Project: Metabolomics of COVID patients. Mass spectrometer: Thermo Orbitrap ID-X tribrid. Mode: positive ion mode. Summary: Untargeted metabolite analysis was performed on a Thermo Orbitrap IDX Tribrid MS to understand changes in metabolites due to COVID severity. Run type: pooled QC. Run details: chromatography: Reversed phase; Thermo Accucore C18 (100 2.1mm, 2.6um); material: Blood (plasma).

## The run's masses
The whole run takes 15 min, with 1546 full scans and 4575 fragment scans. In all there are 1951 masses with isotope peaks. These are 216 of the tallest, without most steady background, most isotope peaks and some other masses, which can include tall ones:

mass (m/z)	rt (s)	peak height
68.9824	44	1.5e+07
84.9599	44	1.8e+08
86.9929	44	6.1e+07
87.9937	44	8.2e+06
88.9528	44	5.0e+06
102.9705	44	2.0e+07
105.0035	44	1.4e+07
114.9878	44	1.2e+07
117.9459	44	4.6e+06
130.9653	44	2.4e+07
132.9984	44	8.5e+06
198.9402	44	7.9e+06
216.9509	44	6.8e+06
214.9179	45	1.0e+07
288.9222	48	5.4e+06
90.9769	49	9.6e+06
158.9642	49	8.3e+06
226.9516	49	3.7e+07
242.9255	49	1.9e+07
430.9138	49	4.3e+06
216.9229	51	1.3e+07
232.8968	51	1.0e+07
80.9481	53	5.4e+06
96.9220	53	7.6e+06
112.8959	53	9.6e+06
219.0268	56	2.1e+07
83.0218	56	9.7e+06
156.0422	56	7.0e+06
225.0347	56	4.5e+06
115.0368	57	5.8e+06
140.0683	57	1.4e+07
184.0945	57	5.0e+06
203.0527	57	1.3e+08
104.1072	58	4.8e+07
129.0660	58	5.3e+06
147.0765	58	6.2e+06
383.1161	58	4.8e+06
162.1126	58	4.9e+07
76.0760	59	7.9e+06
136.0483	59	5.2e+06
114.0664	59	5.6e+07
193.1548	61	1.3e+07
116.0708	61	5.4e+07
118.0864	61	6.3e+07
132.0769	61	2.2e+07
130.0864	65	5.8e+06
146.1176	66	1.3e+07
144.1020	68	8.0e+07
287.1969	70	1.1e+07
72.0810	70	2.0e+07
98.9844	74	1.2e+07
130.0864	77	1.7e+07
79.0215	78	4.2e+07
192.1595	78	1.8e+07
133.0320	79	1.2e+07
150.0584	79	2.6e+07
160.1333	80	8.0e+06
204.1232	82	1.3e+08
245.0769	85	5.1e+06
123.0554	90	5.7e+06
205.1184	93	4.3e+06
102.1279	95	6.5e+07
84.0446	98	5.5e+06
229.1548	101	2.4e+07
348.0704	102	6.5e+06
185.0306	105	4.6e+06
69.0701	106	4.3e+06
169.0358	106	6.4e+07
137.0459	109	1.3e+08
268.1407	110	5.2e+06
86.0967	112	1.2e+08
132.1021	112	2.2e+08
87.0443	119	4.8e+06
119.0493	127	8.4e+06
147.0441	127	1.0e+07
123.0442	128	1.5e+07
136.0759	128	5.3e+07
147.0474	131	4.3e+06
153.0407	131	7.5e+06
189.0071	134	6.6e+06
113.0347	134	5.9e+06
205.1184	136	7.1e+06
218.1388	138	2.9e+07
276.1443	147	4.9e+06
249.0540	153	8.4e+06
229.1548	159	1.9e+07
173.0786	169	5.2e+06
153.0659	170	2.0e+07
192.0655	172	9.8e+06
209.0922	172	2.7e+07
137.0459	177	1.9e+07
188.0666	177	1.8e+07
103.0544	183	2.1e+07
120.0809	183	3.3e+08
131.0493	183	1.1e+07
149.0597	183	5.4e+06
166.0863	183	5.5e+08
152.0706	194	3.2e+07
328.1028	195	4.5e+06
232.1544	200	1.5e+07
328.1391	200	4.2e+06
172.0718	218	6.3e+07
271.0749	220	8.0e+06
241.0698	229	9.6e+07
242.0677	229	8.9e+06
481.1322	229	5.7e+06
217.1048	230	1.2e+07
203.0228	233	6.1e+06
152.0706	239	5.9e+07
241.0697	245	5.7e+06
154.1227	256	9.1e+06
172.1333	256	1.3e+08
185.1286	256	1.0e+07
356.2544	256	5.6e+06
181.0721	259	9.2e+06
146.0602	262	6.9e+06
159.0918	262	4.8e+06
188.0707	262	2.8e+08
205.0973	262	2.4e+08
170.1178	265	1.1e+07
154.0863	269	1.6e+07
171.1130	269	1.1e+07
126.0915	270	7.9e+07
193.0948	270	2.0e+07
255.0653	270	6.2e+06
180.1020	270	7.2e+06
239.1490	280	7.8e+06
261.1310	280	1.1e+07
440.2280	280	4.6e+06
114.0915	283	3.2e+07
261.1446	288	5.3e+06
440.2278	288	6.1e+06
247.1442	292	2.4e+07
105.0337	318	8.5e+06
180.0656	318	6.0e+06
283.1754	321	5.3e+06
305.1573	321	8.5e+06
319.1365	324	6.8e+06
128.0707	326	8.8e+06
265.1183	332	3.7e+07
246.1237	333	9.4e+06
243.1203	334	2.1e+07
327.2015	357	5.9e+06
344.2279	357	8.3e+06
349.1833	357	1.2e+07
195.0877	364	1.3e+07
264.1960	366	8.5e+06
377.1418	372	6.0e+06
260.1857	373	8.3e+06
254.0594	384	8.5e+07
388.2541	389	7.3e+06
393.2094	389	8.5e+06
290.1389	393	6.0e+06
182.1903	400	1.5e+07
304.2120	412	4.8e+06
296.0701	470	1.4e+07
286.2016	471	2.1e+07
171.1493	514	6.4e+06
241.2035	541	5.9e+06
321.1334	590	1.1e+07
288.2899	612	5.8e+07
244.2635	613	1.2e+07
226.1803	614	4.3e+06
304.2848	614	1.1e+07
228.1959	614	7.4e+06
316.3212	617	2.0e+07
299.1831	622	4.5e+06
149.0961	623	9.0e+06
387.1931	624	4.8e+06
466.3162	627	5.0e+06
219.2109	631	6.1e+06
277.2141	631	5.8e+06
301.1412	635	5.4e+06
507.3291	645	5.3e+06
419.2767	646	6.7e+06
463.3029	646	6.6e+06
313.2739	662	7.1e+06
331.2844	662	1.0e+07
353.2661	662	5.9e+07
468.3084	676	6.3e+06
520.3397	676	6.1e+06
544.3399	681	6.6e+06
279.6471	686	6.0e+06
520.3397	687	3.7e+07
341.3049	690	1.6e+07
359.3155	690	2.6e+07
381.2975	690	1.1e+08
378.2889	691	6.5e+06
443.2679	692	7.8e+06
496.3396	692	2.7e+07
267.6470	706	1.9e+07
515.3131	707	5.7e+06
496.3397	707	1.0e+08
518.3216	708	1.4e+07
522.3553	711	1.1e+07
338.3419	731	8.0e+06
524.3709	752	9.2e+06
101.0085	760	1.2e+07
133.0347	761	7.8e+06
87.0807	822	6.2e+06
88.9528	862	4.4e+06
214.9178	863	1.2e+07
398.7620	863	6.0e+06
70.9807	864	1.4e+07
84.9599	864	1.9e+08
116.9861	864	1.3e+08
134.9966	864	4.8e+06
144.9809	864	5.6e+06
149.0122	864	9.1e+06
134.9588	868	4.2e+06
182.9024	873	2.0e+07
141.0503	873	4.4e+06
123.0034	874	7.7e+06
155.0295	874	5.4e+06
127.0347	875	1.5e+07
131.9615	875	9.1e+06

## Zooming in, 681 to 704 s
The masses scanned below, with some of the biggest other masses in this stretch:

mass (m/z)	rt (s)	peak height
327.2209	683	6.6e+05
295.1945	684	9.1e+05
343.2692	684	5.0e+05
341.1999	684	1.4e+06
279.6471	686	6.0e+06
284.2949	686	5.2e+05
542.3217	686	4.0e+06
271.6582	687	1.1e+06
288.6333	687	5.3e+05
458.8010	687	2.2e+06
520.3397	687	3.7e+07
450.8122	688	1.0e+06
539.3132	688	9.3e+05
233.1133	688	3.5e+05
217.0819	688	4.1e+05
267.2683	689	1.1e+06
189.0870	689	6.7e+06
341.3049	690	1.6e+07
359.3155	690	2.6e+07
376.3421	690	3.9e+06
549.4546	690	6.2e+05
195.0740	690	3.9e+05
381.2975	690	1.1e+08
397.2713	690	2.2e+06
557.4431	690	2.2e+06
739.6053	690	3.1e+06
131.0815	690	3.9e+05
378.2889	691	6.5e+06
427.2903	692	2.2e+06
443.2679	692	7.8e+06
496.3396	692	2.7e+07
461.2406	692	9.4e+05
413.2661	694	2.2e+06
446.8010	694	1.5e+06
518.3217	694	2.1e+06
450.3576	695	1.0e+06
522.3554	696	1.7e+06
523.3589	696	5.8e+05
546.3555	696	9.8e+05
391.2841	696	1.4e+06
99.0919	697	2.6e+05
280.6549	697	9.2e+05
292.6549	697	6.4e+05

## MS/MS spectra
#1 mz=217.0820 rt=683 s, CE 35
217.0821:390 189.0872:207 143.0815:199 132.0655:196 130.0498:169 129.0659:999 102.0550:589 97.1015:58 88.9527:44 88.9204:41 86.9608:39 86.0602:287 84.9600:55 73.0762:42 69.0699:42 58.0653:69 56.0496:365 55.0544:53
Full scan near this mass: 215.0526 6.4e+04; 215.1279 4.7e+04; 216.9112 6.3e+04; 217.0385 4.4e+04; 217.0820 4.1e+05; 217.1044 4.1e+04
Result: Ion formula C8H13N2O5+; adduct and structure open. (p = 0.99).
Peak assignments: 217.0821 precursor | 189.0872 C7H13N2O4+ (loss of CO) | 143.0815 C6H11N2O2+ (loss of C2H2O3) | 132.0655 C5H10NO3+ (loss of C3H3NO2) | 130.0498 C5H8NO3+ (loss of C3H5NO2) | 129.0659 C5H9N2O2+ (loss of C3H4O3) | 102.0550 C4H8NO2+ | 97.1015 C7H13+ | 86.0602 C4H8NO+ | 73.0762 C3H9N2+ | 69.0699 C5H9+ | 58.0653 C3H8N+ | 56.0496 C3H6N+ | 55.0544 C4H7+

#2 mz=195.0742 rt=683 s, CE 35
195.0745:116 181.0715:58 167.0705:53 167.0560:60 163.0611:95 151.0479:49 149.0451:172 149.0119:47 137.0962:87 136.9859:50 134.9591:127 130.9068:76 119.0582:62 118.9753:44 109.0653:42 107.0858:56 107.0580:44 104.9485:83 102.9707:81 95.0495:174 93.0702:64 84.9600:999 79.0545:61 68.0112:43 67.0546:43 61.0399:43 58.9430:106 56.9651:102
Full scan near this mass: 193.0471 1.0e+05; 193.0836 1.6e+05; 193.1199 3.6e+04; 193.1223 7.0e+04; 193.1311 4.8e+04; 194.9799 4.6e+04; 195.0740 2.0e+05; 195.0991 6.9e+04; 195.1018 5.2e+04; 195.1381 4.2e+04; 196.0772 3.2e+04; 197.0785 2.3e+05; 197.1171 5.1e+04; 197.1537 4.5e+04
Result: Ion formula C7H12N2NaO3+; adduct and structure open. This ion alone may not settle the call. Much of the strong signal is not assigned to this ion. The spectrum may be mixed.

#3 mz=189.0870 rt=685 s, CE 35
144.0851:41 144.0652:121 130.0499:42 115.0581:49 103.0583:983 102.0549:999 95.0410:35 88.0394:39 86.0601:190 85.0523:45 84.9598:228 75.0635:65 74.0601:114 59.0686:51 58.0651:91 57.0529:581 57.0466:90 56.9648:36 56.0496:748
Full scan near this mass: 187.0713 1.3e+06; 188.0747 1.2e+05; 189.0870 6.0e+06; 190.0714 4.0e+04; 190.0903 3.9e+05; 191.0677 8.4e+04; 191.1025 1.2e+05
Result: Ion formula C7H13N2O4+; adduct and structure open. (p = 0.94).
Peak assignments: 144.0652 C6H10NO3+ (loss of CH3NO) | 130.0499 C5H8NO3+ (loss of C2H5NO) | 102.0549 C4H8NO2+ (loss of C3H5NO2) | 86.0601 C4H8NO+ | 74.0601 C3H8NO+ | 58.0651 C3H8N+ | 56.0496 C3H6N+

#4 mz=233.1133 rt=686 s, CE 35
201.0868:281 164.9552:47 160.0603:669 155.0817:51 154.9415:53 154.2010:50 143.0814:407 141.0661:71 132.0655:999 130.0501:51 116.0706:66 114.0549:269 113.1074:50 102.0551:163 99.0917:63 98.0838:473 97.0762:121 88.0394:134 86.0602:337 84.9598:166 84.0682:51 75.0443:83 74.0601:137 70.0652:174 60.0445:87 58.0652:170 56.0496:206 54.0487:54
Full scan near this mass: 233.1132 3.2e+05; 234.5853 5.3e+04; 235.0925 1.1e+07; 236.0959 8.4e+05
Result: Tentative composition C9H17N2O5+. (p = 0.78).
Peak assignments: 201.0868 C8H13N2O4+ (loss of CH4O) | 160.0603 C6H10NO4+ (loss of C3H7NO) | 155.0817 C7H11N2O2+ (loss of C2H6O3) | 143.0814 C6H11N2O2+ (loss of C3H6O3) | 141.0661 C6H9N2O2+ (loss of C3H8O3) | 132.0655 C5H10NO3+ | 130.0501 C5H8NO3+ | 116.0706 C5H10NO2+ | 114.0549 C5H8NO2+ | 113.1074 C6H13N2+ | 102.0551 C4H8NO2+ | 99.0917 C5H11N2+ | 97.0762 C5H9N2+ | 88.0394 C3H6NO2+ | 86.0602 C4H8NO+ | 75.0443 C3H7O2+ | 74.0601 C3H8NO+ | 70.0652 C4H8N+ | 60.0445 C2H6NO+ | 58.0652 C3H8N+ | 56.0496 C3H6N+

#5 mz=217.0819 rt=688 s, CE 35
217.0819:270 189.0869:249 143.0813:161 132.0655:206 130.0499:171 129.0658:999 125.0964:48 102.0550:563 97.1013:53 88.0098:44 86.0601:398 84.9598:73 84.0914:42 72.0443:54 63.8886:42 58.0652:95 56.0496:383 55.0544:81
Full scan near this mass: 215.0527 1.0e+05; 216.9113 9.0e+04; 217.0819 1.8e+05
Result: Ion formula C8H13N2O5+; adduct and structure open. (p = 0.99).
Peak assignments: 217.0819 precursor | 189.0869 C7H13N2O4+ (loss of CO) | 143.0813 C6H11N2O2+ (loss of C2H2O3) | 132.0655 C5H10NO3+ (loss of C3H3NO2) | 130.0499 C5H8NO3+ (loss of C3H5NO2) | 129.0658 C5H9N2O2+ (loss of C3H4O3) | 102.0550 C4H8NO2+ | 97.1013 C7H13+ | 86.0601 C4H8NO+ | 72.0443 C3H6NO+ | 58.0652 C3H8N+ | 56.0496 C3H6N+ | 55.0544 C4H7+

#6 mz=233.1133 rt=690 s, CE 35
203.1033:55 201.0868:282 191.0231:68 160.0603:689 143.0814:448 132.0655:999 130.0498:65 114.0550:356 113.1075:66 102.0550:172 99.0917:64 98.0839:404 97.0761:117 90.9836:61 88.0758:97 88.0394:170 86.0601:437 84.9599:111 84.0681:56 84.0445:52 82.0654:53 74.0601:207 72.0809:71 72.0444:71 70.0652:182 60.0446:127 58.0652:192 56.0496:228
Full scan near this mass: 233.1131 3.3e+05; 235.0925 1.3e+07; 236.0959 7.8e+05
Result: Tentative composition C9H17N2O5+. (p = 0.78).
Peak assignments: 203.1033 C8H15N2O4+ (loss of CH2O) | 201.0868 C8H13N2O4+ (loss of CH4O) | 160.0603 C6H10NO4+ (loss of C3H7NO) | 143.0814 C6H11N2O2+ (loss of C3H6O3) | 132.0655 C5H10NO3+ | 130.0498 C5H8NO3+ | 114.0550 C5H8NO2+ | 113.1075 C6H13N2+ | 102.0550 C4H8NO2+ | 99.0917 C5H11N2+ | 97.0761 C5H9N2+ | 88.0758 C4H10NO+ | 88.0394 C3H6NO2+ | 86.0601 C4H8NO+ | 84.0445 C4H6NO+ | 82.0654 C5H8N+ | 74.0601 C3H8NO+ | 72.0809 C4H10N+ | 72.0444 C3H6NO+ | 70.0652 C4H8N+ | 60.0446 C2H6NO+ | 58.0652 C3H8N+ | 56.0496 C3H6N+

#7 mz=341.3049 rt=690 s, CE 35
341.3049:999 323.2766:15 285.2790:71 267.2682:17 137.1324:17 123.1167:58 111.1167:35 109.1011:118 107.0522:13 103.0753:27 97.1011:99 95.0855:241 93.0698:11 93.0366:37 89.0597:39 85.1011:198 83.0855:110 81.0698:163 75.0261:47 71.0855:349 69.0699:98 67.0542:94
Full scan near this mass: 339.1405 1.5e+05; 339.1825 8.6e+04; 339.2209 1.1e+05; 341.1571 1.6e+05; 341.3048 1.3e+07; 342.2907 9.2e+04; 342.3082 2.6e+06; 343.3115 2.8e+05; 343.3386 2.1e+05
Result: Ion formula C21H41O3+; adduct and structure open. (p = 1.00).
Peak assignments: 341.3049 precursor | 285.2790 C18H37O2+ (loss of C3H4O) | 267.2682 C18H35O+ (loss of C3H6O2) | 137.1324 C10H17+ | 123.1167 C9H15+ | 111.1167 C8H15+ | 109.1011 C8H13+ | 103.0753 C5H11O2+ | 97.1011 C7H13+ | 95.0855 C7H11+ | 85.1011 C6H13+ | 83.0855 C6H11+ | 81.0698 C6H9+ | 71.0855 C5H11+ | 69.0699 C5H9+ | 67.0542 C5H7+

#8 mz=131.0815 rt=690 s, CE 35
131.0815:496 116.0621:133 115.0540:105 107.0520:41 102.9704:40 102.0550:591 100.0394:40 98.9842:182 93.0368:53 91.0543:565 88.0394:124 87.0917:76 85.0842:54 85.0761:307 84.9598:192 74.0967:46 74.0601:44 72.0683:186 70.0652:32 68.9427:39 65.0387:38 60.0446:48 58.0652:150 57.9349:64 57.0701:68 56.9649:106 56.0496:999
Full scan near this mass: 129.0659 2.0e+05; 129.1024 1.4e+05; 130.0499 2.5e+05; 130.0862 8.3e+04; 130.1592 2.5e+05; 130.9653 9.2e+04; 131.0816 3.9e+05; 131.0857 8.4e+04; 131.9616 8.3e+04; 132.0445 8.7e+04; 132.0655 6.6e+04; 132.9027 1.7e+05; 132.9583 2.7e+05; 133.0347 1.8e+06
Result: Likely formula C5H10N2O2 ([M+H]+, ion C5H11N2O2+). (p = 0.96). Likely class: Carboxylic acids and derivatives.
Peak assignments: 131.0815 precursor | 102.0550 C4H8NO2+ (loss of CH3N) | 100.0394 C4H6NO2+ (loss of CH5N) | 88.0394 C3H6NO2+ (loss of C2H5N) | 87.0917 C4H11N2+ (loss of CO2) | 85.0761 C4H9N2+ (loss of CH2O2) | 74.0601 C3H8NO+ (loss of C2H3NO) | 60.0446 C2H6NO+ (loss of C3H5NO) | 58.0652 C3H8N+ (loss of C2H3NO2) | 57.0701 C4H9+ (loss of CH2N2O2) | 56.0496 C3H6N+ (loss of C2H5NO2)
Ranked candidates for C5H10N2O2 [M+H]+: 2-imidazolidin-1-ylacetic acid, O=C(O)CN1CCNC1, p=33% | piperazine-2-carboxylic acid, O=C(O)C1CNCCN1, p=7% | not listed, p=60%

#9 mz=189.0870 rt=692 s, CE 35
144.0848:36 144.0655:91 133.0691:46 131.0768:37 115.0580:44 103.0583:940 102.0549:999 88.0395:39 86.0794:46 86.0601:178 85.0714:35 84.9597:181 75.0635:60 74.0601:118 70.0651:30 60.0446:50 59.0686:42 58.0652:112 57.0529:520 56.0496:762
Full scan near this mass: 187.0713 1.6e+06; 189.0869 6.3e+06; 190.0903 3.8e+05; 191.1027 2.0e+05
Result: Ion formula C7H13N2O4+; adduct and structure open. (p = 0.94).
Peak assignments: 144.0655 C6H10NO3+ (loss of CH3NO) | 102.0549 C4H8NO2+ (loss of C3H5NO2) | 86.0601 C4H8NO+ | 74.0601 C3H8NO+ | 60.0446 C2H6NO+ | 58.0652 C3H8N+ | 56.0496 C3H6N+

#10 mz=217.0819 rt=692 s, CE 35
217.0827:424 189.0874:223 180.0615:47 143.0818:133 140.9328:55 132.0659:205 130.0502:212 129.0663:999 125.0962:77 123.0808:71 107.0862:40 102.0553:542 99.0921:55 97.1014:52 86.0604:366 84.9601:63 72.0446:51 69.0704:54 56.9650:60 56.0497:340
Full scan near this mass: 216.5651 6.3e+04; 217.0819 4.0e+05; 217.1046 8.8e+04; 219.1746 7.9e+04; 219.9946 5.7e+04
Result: Ion formula C8H13N2O5+; adduct and structure open. (p = 0.99). Likely class: Carboxylic acids and derivatives.
Peak assignments: 217.0827 precursor | 189.0874 C7H13N2O4+ (loss of CO) | 143.0818 C6H11N2O2+ (loss of C2H2O3) | 132.0659 C5H10NO3+ (loss of C3H3NO2) | 130.0502 C5H8NO3+ (loss of C3H5NO2) | 129.0663 C5H9N2O2+ (loss of C3H4O3) | 102.0553 C4H8NO2+ | 99.0921 C5H11N2+ | 97.1014 C7H13+ | 86.0604 C4H8NO+ | 72.0446 C3H6NO+ | 69.0704 C5H9+ | 56.0497 C3H6N+

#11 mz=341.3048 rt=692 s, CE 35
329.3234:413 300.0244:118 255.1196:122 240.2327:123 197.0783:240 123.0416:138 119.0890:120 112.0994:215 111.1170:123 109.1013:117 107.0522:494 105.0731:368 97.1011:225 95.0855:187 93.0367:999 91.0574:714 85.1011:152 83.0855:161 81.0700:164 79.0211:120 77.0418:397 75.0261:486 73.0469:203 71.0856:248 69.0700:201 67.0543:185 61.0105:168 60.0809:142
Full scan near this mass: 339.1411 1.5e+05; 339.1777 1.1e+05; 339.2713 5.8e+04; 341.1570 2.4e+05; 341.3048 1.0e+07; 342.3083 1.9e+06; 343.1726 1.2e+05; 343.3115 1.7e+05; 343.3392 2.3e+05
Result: Tentative composition C21H41O3+. This scan alone may not settle the call. Much of the strong signal is not assigned to this ion.

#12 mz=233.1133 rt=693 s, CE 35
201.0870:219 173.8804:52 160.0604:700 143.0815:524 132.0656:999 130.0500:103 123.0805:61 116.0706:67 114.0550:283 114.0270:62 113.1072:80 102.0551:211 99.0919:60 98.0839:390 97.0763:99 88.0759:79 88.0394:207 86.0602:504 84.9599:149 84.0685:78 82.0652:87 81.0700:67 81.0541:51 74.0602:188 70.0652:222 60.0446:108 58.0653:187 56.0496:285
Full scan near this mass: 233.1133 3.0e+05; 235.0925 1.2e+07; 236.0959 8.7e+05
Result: Tentative composition C9H17N2O5+. (p = 0.78).
Peak assignments: 201.0870 C8H13N2O4+ (loss of CH4O) | 160.0604 C6H10NO4+ (loss of C3H7NO) | 143.0815 C6H11N2O2+ (loss of C3H6O3) | 132.0656 C5H10NO3+ | 130.0500 C5H8NO3+ | 123.0805 C8H11O+ | 116.0706 C5H10NO2+ | 114.0550 C5H8NO2+ | 113.1072 C6H13N2+ | 102.0551 C4H8NO2+ | 99.0919 C5H11N2+ | 97.0763 C5H9N2+ | 88.0759 C4H10NO+ | 88.0394 C3H6NO2+ | 86.0602 C4H8NO+ | 82.0652 C5H8N+ | 81.0700 C6H9+ | 74.0602 C3H8NO+ | 70.0652 C4H8N+ | 60.0446 C2H6NO+ | 58.0653 C3H8N+ | 56.0496 C3H6N+

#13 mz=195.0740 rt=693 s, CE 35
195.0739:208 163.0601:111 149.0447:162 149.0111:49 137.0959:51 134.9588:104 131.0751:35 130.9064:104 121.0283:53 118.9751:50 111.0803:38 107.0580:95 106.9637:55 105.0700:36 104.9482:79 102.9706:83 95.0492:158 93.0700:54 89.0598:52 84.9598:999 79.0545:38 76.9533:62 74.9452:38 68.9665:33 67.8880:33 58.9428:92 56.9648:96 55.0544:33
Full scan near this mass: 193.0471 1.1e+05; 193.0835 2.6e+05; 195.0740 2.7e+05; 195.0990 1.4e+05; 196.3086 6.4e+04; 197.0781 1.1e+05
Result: Ion formula C7H12N2NaO3+; adduct and structure open. This ion alone may not settle the call. Much of the strong signal is not assigned to this ion.

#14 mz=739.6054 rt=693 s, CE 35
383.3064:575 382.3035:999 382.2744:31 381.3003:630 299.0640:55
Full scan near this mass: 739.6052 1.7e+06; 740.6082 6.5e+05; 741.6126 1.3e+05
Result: Tentative composition C42H84NaO8+. This scan alone may not settle the call.

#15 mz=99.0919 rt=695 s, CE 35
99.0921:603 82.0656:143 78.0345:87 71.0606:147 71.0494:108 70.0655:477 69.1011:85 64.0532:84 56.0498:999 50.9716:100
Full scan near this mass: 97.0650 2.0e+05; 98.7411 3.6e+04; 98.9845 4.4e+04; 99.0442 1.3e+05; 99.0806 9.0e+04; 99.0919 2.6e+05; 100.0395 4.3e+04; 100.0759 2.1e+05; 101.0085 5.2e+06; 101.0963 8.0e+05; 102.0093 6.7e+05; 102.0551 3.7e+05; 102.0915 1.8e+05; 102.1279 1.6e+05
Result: Likely formula C5H10N2 ([M+H]+, ion C5H11N2+). (p = 0.72) The spectrum may be mixed.
Peak assignments: 99.0921 precursor | 82.0656 C5H8N+ (loss of NH3) | 71.0606 C3H7N2+ (loss of C2H4) | 70.0655 C4H8N+ (loss of CH3N) | 56.0498 C3H6N+ (loss of C2H5N)

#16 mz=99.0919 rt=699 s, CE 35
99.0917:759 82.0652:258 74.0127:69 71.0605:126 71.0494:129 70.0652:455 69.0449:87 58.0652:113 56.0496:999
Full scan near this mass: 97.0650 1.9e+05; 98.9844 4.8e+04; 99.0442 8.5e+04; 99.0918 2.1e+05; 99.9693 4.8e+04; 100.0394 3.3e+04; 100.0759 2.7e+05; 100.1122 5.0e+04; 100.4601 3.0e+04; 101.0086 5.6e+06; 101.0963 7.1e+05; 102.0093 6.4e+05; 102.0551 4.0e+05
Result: Ion formula C5H11N2+; adduct and structure open. (p = 1.00).
Peak assignments: 99.0917 precursor | 82.0652 C5H8N+ (loss of NH3) | 71.0605 C3H7N2+ (loss of C2H4) | 70.0652 C4H8N+ (loss of CH3N) | 69.0449 C3H5N2+ (loss of C2H6) | 58.0652 C3H8N+ (loss of C2H3N) | 56.0496 C3H6N+ (loss of C2H5N)

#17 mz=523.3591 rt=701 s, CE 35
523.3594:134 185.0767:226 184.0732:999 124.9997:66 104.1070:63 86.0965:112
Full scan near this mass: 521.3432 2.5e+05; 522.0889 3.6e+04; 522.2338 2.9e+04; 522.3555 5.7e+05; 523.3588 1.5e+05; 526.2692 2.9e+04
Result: Ion formula C26H53NO7P+; adduct and structure open. The selected precursor is its M+1 isotope peak. (p = 0.98)

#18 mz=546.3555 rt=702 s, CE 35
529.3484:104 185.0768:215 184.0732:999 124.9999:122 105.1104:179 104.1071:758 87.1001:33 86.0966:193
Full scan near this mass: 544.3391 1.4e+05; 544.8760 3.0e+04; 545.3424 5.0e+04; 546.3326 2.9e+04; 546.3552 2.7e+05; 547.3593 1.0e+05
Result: Level 3: LPC 20:3 | C28H52NO7P | [M+H]+.
Peak assignments: 184.0732 C5H15NO4P+ | 124.9999 C2H6O4P+ | 104.1071 C5H14NO+ | 86.0966 C5H12N+

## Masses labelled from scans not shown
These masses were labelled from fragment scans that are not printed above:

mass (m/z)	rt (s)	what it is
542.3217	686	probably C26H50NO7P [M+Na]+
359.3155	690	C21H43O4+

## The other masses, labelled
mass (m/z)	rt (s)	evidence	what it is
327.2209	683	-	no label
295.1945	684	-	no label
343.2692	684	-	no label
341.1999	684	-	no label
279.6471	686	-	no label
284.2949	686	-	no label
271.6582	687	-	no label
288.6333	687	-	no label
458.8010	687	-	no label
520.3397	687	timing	probably [M+H]+ of the molecule that gives 542.3217 (C26H50NO7P)
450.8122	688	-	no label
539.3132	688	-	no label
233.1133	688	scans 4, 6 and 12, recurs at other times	tentatively C9H17N2O5+ (perhaps background, or a peak's tail)
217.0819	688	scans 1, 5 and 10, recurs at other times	C8H13N2O5+ (perhaps background, or a peak's tail)
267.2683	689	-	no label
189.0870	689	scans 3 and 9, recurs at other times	C7H13N2O4+ (perhaps background, or a peak's tail)
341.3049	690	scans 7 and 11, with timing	probably [M+H-H2O]+ of the molecule that gives 359.3155 (C21H42O4)
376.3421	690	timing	probably [M+NH4]+ of the molecule that gives 359.3155 (C21H42O4)
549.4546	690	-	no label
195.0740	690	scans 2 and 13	probably C7H12N2NaO3+ (the spectrum may be mixed)
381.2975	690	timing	probably [M+Na]+ of the molecule that gives 359.3155 (C21H42O4)
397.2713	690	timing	probably [M+K]+ of the molecule that gives 359.3155 (C21H42O4)
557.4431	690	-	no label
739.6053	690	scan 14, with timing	probably [2M+Na]+ of the molecule that gives 359.3155 (C21H42O4)
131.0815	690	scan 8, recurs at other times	probably C5H10N2O2 [M+H]+ (perhaps background, or a peak's tail)
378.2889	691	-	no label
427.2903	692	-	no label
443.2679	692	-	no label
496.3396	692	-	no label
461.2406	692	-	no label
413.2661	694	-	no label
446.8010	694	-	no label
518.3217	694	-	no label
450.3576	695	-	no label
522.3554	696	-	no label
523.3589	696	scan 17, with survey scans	probably an isotope peak of 522.3554
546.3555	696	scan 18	LPC 20:3, C28H52NO7P [M+H]+
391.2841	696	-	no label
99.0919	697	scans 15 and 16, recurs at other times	probably C5H10N2 [M+H]+ (the spectrum may be mixed) (perhaps background, or a peak's tail)
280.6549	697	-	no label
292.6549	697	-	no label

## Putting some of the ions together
- At 686 s, 2 masses probably come from one molecule, C26H50NO7P: 542.3217 [M+Na]+ and 520.3397 [M+H]+.
- At 690 s, 6 masses probably come from one molecule, C21H42O4: 359.3155 [M+H]+, 381.2975 [M+Na]+, 376.3421 [M+NH4]+, 397.2713 [M+K]+, 341.3049 [M+H-H2O]+ and 739.6053 [2M+Na]+.